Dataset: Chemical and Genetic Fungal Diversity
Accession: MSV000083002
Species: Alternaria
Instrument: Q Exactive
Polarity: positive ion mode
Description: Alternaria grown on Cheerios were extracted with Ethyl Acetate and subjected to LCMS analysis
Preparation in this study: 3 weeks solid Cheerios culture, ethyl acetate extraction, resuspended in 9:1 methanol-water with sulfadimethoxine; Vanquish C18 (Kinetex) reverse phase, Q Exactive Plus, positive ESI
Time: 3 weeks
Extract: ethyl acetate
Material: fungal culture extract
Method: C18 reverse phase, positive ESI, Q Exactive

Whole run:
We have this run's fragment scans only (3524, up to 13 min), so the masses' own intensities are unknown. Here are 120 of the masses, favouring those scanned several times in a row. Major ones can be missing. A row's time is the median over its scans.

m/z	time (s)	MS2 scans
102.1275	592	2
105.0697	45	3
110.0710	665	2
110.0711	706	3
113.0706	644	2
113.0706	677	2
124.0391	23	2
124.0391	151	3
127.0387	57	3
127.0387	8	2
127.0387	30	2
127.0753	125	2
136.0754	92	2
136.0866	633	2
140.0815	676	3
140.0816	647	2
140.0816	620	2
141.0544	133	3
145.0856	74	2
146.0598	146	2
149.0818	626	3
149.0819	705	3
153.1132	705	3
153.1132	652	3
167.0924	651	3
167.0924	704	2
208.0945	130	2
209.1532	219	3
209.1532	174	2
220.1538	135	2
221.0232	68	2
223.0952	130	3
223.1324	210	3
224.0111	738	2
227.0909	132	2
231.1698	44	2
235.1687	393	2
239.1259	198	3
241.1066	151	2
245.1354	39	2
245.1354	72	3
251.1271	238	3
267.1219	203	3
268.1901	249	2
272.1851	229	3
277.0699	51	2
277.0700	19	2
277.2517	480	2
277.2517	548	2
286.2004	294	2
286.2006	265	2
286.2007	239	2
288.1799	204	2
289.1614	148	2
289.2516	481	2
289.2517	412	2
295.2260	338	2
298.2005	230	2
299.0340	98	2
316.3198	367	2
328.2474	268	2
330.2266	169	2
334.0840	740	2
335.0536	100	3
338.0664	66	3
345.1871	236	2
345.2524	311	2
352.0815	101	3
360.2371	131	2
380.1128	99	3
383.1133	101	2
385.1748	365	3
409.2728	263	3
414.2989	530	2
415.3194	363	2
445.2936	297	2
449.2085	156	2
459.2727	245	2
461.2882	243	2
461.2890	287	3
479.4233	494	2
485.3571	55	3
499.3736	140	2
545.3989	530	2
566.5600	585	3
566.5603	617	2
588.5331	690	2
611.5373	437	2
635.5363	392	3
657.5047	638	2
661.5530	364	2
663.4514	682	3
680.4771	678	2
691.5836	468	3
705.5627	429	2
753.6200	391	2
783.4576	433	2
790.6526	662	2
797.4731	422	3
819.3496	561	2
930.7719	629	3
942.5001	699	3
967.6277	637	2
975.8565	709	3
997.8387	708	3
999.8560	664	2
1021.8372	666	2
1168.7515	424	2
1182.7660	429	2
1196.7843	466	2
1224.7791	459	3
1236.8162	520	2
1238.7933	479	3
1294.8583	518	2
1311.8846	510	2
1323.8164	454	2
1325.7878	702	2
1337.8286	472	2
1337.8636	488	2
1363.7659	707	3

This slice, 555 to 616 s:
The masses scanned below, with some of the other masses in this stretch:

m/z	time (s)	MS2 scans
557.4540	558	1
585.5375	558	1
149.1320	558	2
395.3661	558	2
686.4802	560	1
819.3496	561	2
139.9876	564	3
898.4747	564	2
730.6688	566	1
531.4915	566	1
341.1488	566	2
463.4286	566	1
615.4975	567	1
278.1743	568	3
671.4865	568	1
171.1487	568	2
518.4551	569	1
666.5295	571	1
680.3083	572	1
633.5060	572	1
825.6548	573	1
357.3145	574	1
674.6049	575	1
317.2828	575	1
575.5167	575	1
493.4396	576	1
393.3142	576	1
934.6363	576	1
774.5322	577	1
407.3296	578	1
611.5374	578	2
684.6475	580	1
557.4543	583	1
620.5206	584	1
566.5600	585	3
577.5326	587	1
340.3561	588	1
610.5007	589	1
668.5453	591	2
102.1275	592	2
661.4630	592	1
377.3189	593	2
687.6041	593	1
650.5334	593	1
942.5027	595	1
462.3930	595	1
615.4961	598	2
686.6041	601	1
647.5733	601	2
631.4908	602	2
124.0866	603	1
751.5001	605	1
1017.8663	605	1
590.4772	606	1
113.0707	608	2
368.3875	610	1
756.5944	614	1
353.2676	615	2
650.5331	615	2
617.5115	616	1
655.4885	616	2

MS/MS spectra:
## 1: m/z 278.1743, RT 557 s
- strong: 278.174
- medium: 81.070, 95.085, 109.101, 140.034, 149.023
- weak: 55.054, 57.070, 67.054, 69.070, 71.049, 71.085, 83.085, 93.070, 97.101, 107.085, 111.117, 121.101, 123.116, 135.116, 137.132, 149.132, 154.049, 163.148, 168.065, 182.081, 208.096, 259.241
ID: Likely formula C16H23NO3 ([M+H]+, ion C16H24NO3+).
Peak assignments: m/z 55.054 C4H7+; m/z 57.070 C4H9+; m/z 67.054 C5H7+; m/z 69.070 C5H9+; m/z 71.049 C4H7O+; m/z 71.085 C5H11+; m/z 81.070 C6H9+; m/z 83.085 C6H11+; m/z 93.070 C7H9+; m/z 95.085 C7H11+; m/z 97.101 C7H13+; m/z 107.085 C8H11+; m/z 109.101 C8H13+; m/z 111.117 C8H15+; m/z 135.116 C10H15+; m/z 137.132 C10H17+; m/z 140.034 C6H6NO3+; m/z 149.023 C8H5O3+; m/z 149.132 C11H17+; m/z 154.049 C7H8NO3+; m/z 163.148 C12H19+; m/z 168.065 C8H10NO3+; m/z 182.081 C9H12NO3+ (loss of C7H12); m/z 208.096 C11H14NO3+ (loss of C5H10); m/z 278.174 C16H24NO3+ (precursor)
Ranked candidates for C16H23NO3 [M+H]+: 0.18 Cordypyridone B, C=CC1(C)CC(C)CC(C)C1c1c(O)ccn(O)c1=O; 0.08 CC1CC(C)C2c3c(ccn(O)c3=O)OC(C)C2(C)C1; 0.04 Asperpyridone A, COn1ccc2c(c1=O)C1C(C)CC(C)CC1C(C)O2; 0.04 Hypocrellutin A, CC1CC(C)C2c3c(ccn(O)c3=O)OC(C)(C1)C2C; 0.03 Methyl pyridoxatin, C=CC1CC(C)CC(C)C1c1c(O)ccn(OC)c1=O; 0.63 something else

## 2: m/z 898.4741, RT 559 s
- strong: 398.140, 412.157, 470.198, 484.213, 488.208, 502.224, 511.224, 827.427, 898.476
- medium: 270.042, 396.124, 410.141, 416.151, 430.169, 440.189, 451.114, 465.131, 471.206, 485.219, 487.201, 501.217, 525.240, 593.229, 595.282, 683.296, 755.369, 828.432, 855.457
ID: Formula: undetermined. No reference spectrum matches.

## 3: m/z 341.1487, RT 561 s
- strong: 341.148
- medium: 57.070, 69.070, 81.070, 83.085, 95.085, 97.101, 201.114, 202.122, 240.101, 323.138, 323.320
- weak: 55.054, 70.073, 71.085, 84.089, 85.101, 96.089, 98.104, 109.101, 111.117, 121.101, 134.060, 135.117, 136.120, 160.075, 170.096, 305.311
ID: Tentative composition C19H21N2O4+.
Peak assignments: m/z 55.054 C4H7+; m/z 57.070 C4H9+; m/z 69.070 C5H9+; m/z 71.085 C5H11+; m/z 81.070 C6H9+; m/z 83.085 C6H11+; m/z 85.101 C6H13+; m/z 95.085 C7H11+; m/z 97.101 C7H13+; m/z 109.101 C8H13+; m/z 111.117 C8H15+; m/z 134.060 C8H8NO+; m/z 135.117 C10H15+; m/z 160.075 C10H10NO+; m/z 170.096 C12H12N+; m/z 201.114 C13H15NO+•; m/z 202.122 C13H16NO+; m/z 240.101 C15H14NO2+; m/z 323.138 C19H19N2O3+ (loss of H2O); m/z 341.148 C19H21N2O4+ (precursor)

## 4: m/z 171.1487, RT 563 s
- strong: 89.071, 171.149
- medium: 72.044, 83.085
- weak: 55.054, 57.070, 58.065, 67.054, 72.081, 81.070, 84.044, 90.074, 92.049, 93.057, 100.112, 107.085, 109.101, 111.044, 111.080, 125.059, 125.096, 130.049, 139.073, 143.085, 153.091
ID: [M+H]+ of C9H18N2O; best candidate, uncertain: 3-Cyclohexyl-1,1-dimethylurea, CN(C)C(=O)NC1CCCCC1.
Peak assignments: m/z 55.054 C4H7+; m/z 72.044 C3H6NO+ (loss of C6H13N); m/z 83.085 C6H11+ (loss of C3H8N2O); m/z 89.071 C3H9N2O+ (loss of C6H10); m/z 100.112 C6H14N+ (loss of C3H5NO); m/z 171.149 C9H19N2O+ (precursor)
Ranked candidates for C9H18N2O [M+H]+: 0.65 3-Cyclohexyl-1,1-dimethylurea, CN(C)C(=O)NC1CCCCC1; 0.35 something else

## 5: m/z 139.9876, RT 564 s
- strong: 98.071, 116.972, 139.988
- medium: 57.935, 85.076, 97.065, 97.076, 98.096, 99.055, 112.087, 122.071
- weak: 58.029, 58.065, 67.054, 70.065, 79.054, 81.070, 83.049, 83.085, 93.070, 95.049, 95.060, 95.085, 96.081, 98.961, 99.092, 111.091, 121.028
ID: Formula: undetermined. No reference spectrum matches.

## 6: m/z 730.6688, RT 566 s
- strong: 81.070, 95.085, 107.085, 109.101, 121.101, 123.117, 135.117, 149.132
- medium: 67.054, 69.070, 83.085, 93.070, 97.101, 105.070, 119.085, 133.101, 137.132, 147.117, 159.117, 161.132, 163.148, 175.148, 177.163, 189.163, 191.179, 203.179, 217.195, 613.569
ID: Tentative composition C47H88NO4+.
Peak assignments: m/z 67.054 C5H7+; m/z 69.070 C5H9+; m/z 81.070 C6H9+; m/z 83.085 C6H11+; m/z 93.070 C7H9+; m/z 95.085 C7H11+; m/z 97.101 C7H13+; m/z 105.070 C8H9+; m/z 107.085 C8H11+; m/z 109.101 C8H13+; m/z 119.085 C9H11+; m/z 133.101 C10H13+; m/z 135.117 C10H15+; m/z 137.132 C10H17+; m/z 147.117 C11H15+; m/z 149.132 C11H17+; m/z 159.117 C12H15+; m/z 161.132 C12H17+; m/z 163.148 C12H19+; m/z 175.148 C13H19+; m/z 177.163 C13H21+; m/z 189.163 C14H21+; m/z 191.179 C14H23+; m/z 203.179 C15H23+; m/z 217.195 C16H25+; m/z 613.569 C45H73+

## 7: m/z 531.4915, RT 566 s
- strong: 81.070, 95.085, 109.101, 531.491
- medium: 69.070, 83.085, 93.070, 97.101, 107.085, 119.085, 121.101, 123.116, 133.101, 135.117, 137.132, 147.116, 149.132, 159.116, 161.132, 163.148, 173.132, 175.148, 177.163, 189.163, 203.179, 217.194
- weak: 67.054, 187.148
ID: Tentative formulas, best first: C39H63+, score 0.81. Under C39H63+: assigned ions: 217.194 C16H25+, 203.179 C15H23+, 189.163 C14H21+, 187.148 C14H19+, 177.163 C13H21+, 175.148 C13H19+, 173.132 C13H17+, 163.148 C12H19+, 161.132 C12H17+, 159.116 C12H15+, 149.132 C11H17+, 147.116 C11H15+, 137.132 C10H17+, 135.117 C10H15+, 133.101 C10H13+, 119.085 C9H11+, 109.101 C8H13+, 107.085 C8H11+, 97.101 C7H13+, 95.085 C7H11+, 93.070 C7H9+, 83.085 C6H11+, 81.070 C6H9+, 69.070 C5H9+, 67.054 C5H7+. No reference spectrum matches.

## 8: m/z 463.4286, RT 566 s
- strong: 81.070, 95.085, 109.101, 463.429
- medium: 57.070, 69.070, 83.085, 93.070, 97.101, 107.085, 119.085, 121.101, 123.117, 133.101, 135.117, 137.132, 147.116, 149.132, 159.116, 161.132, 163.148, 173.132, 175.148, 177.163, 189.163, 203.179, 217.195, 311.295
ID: Tentative formulas, best first: C34H55+, score 0.85. Under C34H55+: fragment formulas: 217.195 C16H25+, 203.179 C15H23+, 189.163 C14H21+, 177.163 C13H21+, 175.148 C13H19+, 173.132 C13H17+, 163.148 C12H19+, 161.132 C12H17+, 159.116 C12H15+, 149.132 C11H17+, 147.116 C11H15+, 137.132 C10H17+, 135.117 C10H15+, 133.101 C10H13+, 119.085 C9H11+, 109.101 C8H13+, 107.085 C8H11+, 97.101 C7H13+, 95.085 C7H11+, 93.070 C7H9+, 83.085 C6H11+, 81.070 C6H9+, 69.070 C5H9+, 57.070 C4H9+. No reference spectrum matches.

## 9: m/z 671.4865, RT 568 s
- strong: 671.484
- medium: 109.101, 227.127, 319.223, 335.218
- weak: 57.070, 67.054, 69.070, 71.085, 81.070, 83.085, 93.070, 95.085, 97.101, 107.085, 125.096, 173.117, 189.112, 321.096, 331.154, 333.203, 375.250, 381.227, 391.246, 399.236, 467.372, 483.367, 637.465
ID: Tentative composition C39H68NaO7+. A better scan would help confirm this.
Peak assignments: m/z 57.070 C4H9+; m/z 67.054 C5H7+; m/z 69.070 C5H9+; m/z 71.085 C5H11+; m/z 81.070 C6H9+; m/z 83.085 C6H11+; m/z 93.070 C7H9+; m/z 95.085 C7H11+; m/z 97.101 C7H13+; m/z 107.085 C8H11+; m/z 109.101 C8H13+; m/z 125.096 C8H13O+; m/z 173.117 C9H17O3+; m/z 189.112 C9H17O4+; m/z 227.127 C12H19O4+; m/z 319.223 C18H32NaO3+; m/z 331.154 C19H23O5+; m/z 333.203 C18H30NaO4+; m/z 335.218 C18H32NaO4+; m/z 375.250 C21H36NaO4+; m/z 381.227 C21H33O6+; m/z 399.236 C21H35O7+; m/z 467.372 C28H51O5+; m/z 483.367 C28H51O6+; m/z 671.484 C39H68NaO7+ (precursor)

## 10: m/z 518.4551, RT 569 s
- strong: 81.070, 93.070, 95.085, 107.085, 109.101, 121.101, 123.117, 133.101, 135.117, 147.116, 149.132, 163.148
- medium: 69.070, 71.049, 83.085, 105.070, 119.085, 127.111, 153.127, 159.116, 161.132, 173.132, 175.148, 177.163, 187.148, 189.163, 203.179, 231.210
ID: Likely formula C33H56O3 ([M+NH4]+, ion C33H60NO3+).
Peak assignments: m/z 69.070 C5H9+; m/z 71.049 C4H7O+; m/z 81.070 C6H9+; m/z 83.085 C6H11+; m/z 93.070 C7H9+; m/z 95.085 C7H11+; m/z 105.070 C8H9+; m/z 107.085 C8H11+; m/z 109.101 C8H13+; m/z 119.085 C9H11+; m/z 127.111 C8H15O+; m/z 133.101 C10H13+; m/z 135.117 C10H15+; m/z 147.116 C11H15+; m/z 149.132 C11H17+; m/z 153.127 C10H17O+; m/z 159.116 C12H15+; m/z 161.132 C12H17+; m/z 163.148 C12H19+; m/z 173.132 C13H17+; m/z 175.148 C13H19+; m/z 177.163 C13H21+; m/z 187.148 C14H19+; m/z 189.163 C14H21+; m/z 203.179 C15H23+; m/z 231.210 C17H27+

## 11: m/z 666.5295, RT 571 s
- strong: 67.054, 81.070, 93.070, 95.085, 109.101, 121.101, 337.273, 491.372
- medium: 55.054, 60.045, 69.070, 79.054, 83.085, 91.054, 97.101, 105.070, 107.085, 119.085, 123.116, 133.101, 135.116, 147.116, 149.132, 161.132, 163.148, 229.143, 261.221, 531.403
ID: Tentative composition C39H72NO7+. This ion alone may not settle the call.
Peak assignments: m/z 55.054 C4H7+; m/z 67.054 C5H7+; m/z 69.070 C5H9+; m/z 79.054 C6H7+; m/z 81.070 C6H9+; m/z 83.085 C6H11+; m/z 91.054 C7H7+; m/z 93.070 C7H9+; m/z 95.085 C7H11+; m/z 97.101 C7H13+; m/z 105.070 C8H9+; m/z 107.085 C8H11+; m/z 109.101 C8H13+; m/z 119.085 C9H11+; m/z 133.101 C10H13+; m/z 135.116 C10H15+; m/z 147.116 C11H15+; m/z 149.132 C11H17+; m/z 161.132 C12H17+; m/z 163.148 C12H19+; m/z 229.143 C12H21O4+; m/z 261.221 C18H29O+; m/z 337.273 C21H37O3+; m/z 491.372 C30H51O5+

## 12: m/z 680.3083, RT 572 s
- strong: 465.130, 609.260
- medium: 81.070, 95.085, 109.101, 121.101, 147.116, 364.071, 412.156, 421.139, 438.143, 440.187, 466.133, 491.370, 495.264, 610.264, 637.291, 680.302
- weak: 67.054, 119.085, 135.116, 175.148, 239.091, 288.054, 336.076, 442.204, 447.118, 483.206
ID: By mass alone: 147.116 C11H15+, 135.116 C10H15+, 119.085 C9H11+, 109.101 C8H13+, 95.085 C7H11+, 81.070 C6H9+, 67.054 C5H7+. Tentative formulas, best first: C34H50NO11S+, score 0.16. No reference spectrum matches.

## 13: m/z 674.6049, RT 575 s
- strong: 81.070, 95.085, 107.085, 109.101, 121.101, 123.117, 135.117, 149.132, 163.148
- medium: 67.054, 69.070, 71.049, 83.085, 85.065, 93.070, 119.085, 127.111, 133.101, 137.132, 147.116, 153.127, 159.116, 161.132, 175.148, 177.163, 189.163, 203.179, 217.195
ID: C43H80NO4+ fits the precursor's mass; [M+NH4]+ of C43H76O4. Structure not assigned.
Peak assignments: m/z 67.054 C5H7+; m/z 69.070 C5H9+; m/z 71.049 C4H7O+; m/z 81.070 C6H9+; m/z 83.085 C6H11+; m/z 85.065 C5H9O+; m/z 93.070 C7H9+; m/z 95.085 C7H11+; m/z 107.085 C8H11+; m/z 109.101 C8H13+; m/z 119.085 C9H11+; m/z 127.111 C8H15O+; m/z 133.101 C10H13+; m/z 135.117 C10H15+; m/z 137.132 C10H17+; m/z 147.116 C11H15+; m/z 149.132 C11H17+; m/z 153.127 C10H17O+; m/z 159.116 C12H15+; m/z 161.132 C12H17+; m/z 163.148 C12H19+; m/z 175.148 C13H19+; m/z 177.163 C13H21+; m/z 189.163 C14H21+; m/z 203.179 C15H23+; m/z 217.195 C16H25+

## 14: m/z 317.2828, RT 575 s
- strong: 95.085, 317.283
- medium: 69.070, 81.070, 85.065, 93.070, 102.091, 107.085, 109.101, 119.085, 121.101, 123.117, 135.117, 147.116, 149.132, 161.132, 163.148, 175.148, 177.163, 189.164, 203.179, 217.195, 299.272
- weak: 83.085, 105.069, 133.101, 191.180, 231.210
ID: Ion formula C22H37O+; adduct and structure open.
Peak assignments: m/z 69.070 C5H9+; m/z 81.070 C6H9+; m/z 83.085 C6H11+; m/z 85.065 C5H9O+; m/z 93.070 C7H9+; m/z 95.085 C7H11+; m/z 105.069 C8H9+; m/z 107.085 C8H11+; m/z 109.101 C8H13+; m/z 119.085 C9H11+; m/z 133.101 C10H13+; m/z 135.117 C10H15+; m/z 147.116 C11H15+; m/z 149.132 C11H17+; m/z 161.132 C12H17+; m/z 163.148 C12H19+; m/z 175.148 C13H19+; m/z 177.163 C13H21+; m/z 189.164 C14H21+; m/z 191.180 C14H23+; m/z 203.179 C15H23+; m/z 217.195 C16H25+; m/z 231.210 C17H27+ (loss of C5H10O); m/z 299.272 C22H35+ (loss of H2O); m/z 317.283 C22H37O+ (precursor)

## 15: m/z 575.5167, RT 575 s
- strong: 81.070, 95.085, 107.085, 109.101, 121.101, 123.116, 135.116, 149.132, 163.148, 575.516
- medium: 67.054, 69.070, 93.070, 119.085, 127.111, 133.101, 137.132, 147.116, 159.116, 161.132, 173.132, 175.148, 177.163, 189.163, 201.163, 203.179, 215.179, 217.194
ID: Tentative composition C41H67O+.
Peak assignments: m/z 67.054 C5H7+; m/z 69.070 C5H9+; m/z 81.070 C6H9+; m/z 93.070 C7H9+; m/z 95.085 C7H11+; m/z 107.085 C8H11+; m/z 109.101 C8H13+; m/z 119.085 C9H11+; m/z 127.111 C8H15O+; m/z 133.101 C10H13+; m/z 135.116 C10H15+; m/z 137.132 C10H17+; m/z 147.116 C11H15+; m/z 149.132 C11H17+; m/z 159.116 C12H15+; m/z 161.132 C12H17+; m/z 163.148 C12H19+; m/z 173.132 C13H17+; m/z 175.148 C13H19+; m/z 177.163 C13H21+; m/z 189.163 C14H21+; m/z 201.163 C15H21+; m/z 203.179 C15H23+; m/z 215.179 C16H23+; m/z 217.194 C16H25+; m/z 575.516 C41H67O+ (precursor)

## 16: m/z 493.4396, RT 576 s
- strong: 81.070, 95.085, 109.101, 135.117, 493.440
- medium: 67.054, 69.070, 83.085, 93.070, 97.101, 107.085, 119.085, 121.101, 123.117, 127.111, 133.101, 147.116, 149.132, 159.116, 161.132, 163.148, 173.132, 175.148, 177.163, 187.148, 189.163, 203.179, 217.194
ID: Level 3: related to the [M+H-2H2O]+ ion of Protopanaxadiol, CC(C)=CCCC(C)(O)C1CCC2(C)C1C(O)CC1C3(C)CCC(O)C(C)(C)C3CCC12C, with +C5H8 (+68.0626 Da). That gives C35H57O+. Treat the relationship as a lead only.
Peak assignments: m/z 67.054 C5H7+; m/z 69.070 C5H9+; m/z 81.070 C6H9+; m/z 83.085 C6H11+; m/z 93.070 C7H9+; m/z 95.085 C7H11+; m/z 97.101 C7H13+; m/z 107.085 C8H11+; m/z 109.101 C8H13+; m/z 119.085 C9H11+; m/z 133.101 C10H13+; m/z 135.117 C10H15+; m/z 147.116 C11H15+; m/z 149.132 C11H17+; m/z 159.116 C12H15+; m/z 161.132 C12H17+; m/z 163.148 C12H19+; m/z 173.132 C13H17+; m/z 175.148 C13H19+; m/z 177.163 C13H21+; m/z 187.148 C14H19+; m/z 189.163 C14H21+; m/z 203.179 C15H23+; m/z 217.194 C16H25+; m/z 493.440 C35H57O+ (precursor)

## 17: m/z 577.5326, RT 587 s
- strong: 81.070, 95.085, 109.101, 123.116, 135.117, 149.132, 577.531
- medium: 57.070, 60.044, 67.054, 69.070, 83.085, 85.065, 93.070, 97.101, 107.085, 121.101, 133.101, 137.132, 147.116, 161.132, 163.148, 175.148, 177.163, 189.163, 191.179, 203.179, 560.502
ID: By mass alone: 163.148 C12H19+, 161.132 C12H17+, 149.132 C11H17+, 147.116 C11H15+, 137.132 C10H17+, 135.117 C10H15+, 133.101 C10H13+, 109.101 C8H13+, 107.085 C8H11+, 97.101 C7H13+, 95.085 C7H11+, 93.070 C7H9+, 85.065 C5H9O+, 83.085 C6H11+, 81.070 C6H9+, 69.070 C5H9+, 67.054 C5H7+, 60.044 C2H6NO+, 57.070 C4H9+. Formula: undetermined. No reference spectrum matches.

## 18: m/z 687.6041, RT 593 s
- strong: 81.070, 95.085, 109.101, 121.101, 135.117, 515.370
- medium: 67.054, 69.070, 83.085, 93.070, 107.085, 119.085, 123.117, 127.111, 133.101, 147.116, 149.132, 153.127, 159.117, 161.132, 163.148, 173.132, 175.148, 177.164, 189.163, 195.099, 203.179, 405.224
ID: By mass alone: 173.132 C13H17+, 163.148 C12H19+, 161.132 C12H17+, 159.117 C12H15+, 153.127 C10H17O+, 149.132 C11H17+, 147.116 C11H15+, 135.117 C10H15+, 133.101 C10H13+, 127.111 C8H15O+, 119.085 C9H11+, 109.101 C8H13+, 107.085 C8H11+, 95.085 C7H11+, 93.070 C7H9+, 83.085 C6H11+, 81.070 C6H9+, 69.070 C5H9+, 67.054 C5H7+. Tentative formulas, best first: C48H79O2+, score 0.48. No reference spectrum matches.

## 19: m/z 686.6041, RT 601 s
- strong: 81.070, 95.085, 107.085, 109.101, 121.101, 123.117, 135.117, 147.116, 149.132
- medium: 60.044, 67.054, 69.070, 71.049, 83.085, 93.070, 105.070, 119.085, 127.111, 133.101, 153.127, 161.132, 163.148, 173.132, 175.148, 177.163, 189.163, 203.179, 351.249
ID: Likely formula C44H76O4 ([M+NH4]+, ion C44H80NO4+).
Peak assignments: m/z 67.054 C5H7+; m/z 69.070 C5H9+; m/z 71.049 C4H7O+; m/z 81.070 C6H9+; m/z 83.085 C6H11+; m/z 93.070 C7H9+; m/z 95.085 C7H11+; m/z 105.070 C8H9+; m/z 107.085 C8H11+; m/z 109.101 C8H13+; m/z 119.085 C9H11+; m/z 127.111 C8H15O+; m/z 133.101 C10H13+; m/z 135.117 C10H15+; m/z 147.116 C11H15+; m/z 149.132 C11H17+; m/z 153.127 C10H17O+; m/z 161.132 C12H17+; m/z 163.148 C12H19+; m/z 173.132 C13H17+; m/z 175.148 C13H19+; m/z 177.163 C13H21+; m/z 189.163 C14H21+; m/z 203.179 C15H23+

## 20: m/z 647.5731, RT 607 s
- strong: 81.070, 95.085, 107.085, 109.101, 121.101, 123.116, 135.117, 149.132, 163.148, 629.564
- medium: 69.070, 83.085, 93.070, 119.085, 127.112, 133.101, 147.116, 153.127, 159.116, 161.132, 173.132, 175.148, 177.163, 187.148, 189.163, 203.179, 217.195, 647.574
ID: Precursor ion composition C45H75O2+; no structure assigned.
Peak assignments: m/z 69.070 C5H9+; m/z 81.070 C6H9+; m/z 83.085 C6H11+; m/z 93.070 C7H9+; m/z 95.085 C7H11+; m/z 107.085 C8H11+; m/z 109.101 C8H13+; m/z 119.085 C9H11+; m/z 127.112 C8H15O+; m/z 133.101 C10H13+; m/z 135.117 C10H15+; m/z 147.116 C11H15+; m/z 149.132 C11H17+; m/z 153.127 C10H17O+; m/z 159.116 C12H15+; m/z 161.132 C12H17+; m/z 163.148 C12H19+; m/z 173.132 C13H17+; m/z 175.148 C13H19+; m/z 177.163 C13H21+; m/z 187.148 C14H19+; m/z 189.163 C14H21+; m/z 203.179 C15H23+; m/z 217.195 C16H25+; m/z 629.564 C45H73O+ (loss of H2O); m/z 647.574 C45H75O2+ (precursor)

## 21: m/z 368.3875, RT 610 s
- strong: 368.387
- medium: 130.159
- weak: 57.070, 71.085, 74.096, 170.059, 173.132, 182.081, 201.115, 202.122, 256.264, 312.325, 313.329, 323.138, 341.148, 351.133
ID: Likely formula C24H49NO ([M+H]+, ion C24H50NO+).
Peak assignments: m/z 57.070 C4H9+; m/z 71.085 C5H11+; m/z 74.096 C4H12N+; m/z 130.159 C8H20N+; m/z 256.264 C16H34NO+; m/z 312.325 C20H42NO+ (loss of C4H8); m/z 368.387 C24H50NO+ (precursor)
Ranked candidates for C24H49NO [M+H]+: 0.50 N,N-dibutylhexadecanamide, CCCCCCCCCCCCCCCC(=O)N(CCCC)CCCC; 0.50 something else

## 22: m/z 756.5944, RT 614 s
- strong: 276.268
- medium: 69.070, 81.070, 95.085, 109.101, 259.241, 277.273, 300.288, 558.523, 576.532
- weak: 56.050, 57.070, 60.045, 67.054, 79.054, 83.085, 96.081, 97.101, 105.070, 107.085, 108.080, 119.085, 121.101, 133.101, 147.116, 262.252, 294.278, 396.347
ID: Likely formula C43H81NO9 ([M+H]+, ion C43H82NO9+). Class: Sphingolipids.
Peak assignments: m/z 56.050 C3H6N+; m/z 57.070 C4H9+; m/z 60.045 C2H6NO+; m/z 67.054 C5H7+; m/z 69.070 C5H9+; m/z 79.054 C6H7+; m/z 81.070 C6H9+; m/z 83.085 C6H11+; m/z 95.085 C7H11+; m/z 96.081 C6H10N+; m/z 97.101 C7H13+; m/z 105.070 C8H9+; m/z 107.085 C8H11+; m/z 108.080 C7H10N+; m/z 109.101 C8H13+; m/z 119.085 C9H11+; m/z 133.101 C10H13+; m/z 147.116 C11H15+; m/z 259.241 C19H31+; m/z 262.252 C18H32N+; m/z 276.268 C19H34N+; m/z 294.278 C19H36NO+; m/z 300.288 C18H38NO2+; m/z 396.347 C24H46NO3+; m/z 558.523 C37H68NO2+; m/z 576.532 C37H70NO3+

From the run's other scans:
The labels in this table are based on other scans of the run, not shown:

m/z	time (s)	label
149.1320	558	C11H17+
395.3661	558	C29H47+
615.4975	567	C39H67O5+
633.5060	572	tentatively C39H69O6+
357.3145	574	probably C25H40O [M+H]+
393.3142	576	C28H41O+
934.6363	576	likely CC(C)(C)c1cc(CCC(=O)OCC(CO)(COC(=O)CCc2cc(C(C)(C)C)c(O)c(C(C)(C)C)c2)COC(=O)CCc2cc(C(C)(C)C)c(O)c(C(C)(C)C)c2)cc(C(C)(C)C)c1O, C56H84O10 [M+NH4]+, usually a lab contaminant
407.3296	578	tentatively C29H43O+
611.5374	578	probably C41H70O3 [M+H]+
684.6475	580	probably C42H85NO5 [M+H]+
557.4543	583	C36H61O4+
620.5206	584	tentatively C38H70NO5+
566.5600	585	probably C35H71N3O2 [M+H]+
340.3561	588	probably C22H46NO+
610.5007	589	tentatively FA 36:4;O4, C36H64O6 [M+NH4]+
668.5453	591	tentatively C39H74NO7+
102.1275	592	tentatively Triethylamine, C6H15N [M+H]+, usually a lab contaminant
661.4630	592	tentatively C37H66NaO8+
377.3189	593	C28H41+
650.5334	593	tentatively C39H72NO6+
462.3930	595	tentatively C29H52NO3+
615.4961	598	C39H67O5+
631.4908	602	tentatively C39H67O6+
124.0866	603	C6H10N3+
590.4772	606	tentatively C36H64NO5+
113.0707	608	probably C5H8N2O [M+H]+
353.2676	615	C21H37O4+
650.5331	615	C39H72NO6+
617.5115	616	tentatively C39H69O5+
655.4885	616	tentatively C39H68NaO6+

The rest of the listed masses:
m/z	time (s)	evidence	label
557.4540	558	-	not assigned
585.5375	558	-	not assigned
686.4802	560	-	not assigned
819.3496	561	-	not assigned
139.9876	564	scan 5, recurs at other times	not assigned (perhaps background, or a peak's tail)
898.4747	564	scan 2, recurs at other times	not assigned (perhaps background, or a peak's tail)
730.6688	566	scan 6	tentatively C47H88NO4+
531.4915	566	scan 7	not assigned
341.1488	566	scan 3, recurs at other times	tentatively C19H21N2O4+ (perhaps background, or a peak's tail)
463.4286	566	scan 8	not assigned
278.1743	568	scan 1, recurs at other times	probably C16H23NO3 [M+H]+ (perhaps background, or a peak's tail)
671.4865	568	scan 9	tentatively C39H68NaO7+
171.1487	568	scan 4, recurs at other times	tentatively 3-Cyclohexyl-1,1-dimethylurea, C9H18N2O [M+H]+ (perhaps background, or a peak's tail)
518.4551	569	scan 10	probably C33H56O3 [M+NH4]+
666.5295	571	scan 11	tentatively C39H72NO7+
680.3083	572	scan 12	not assigned
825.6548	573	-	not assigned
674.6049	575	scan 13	probably C43H76O4 [M+NH4]+
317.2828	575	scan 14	C22H37O+
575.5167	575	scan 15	tentatively C41H67O+
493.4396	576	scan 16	C35H57O+
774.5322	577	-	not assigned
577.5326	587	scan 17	not assigned
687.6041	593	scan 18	not assigned
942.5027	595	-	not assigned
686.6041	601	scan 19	probably C44H76O4 [M+NH4]+
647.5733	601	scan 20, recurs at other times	C45H75O2+ (perhaps background, or a peak's tail)
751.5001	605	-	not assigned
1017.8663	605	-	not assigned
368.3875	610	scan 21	probably C24H49NO [M+H]+
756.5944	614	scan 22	probably C43H81NO9 [M+H]+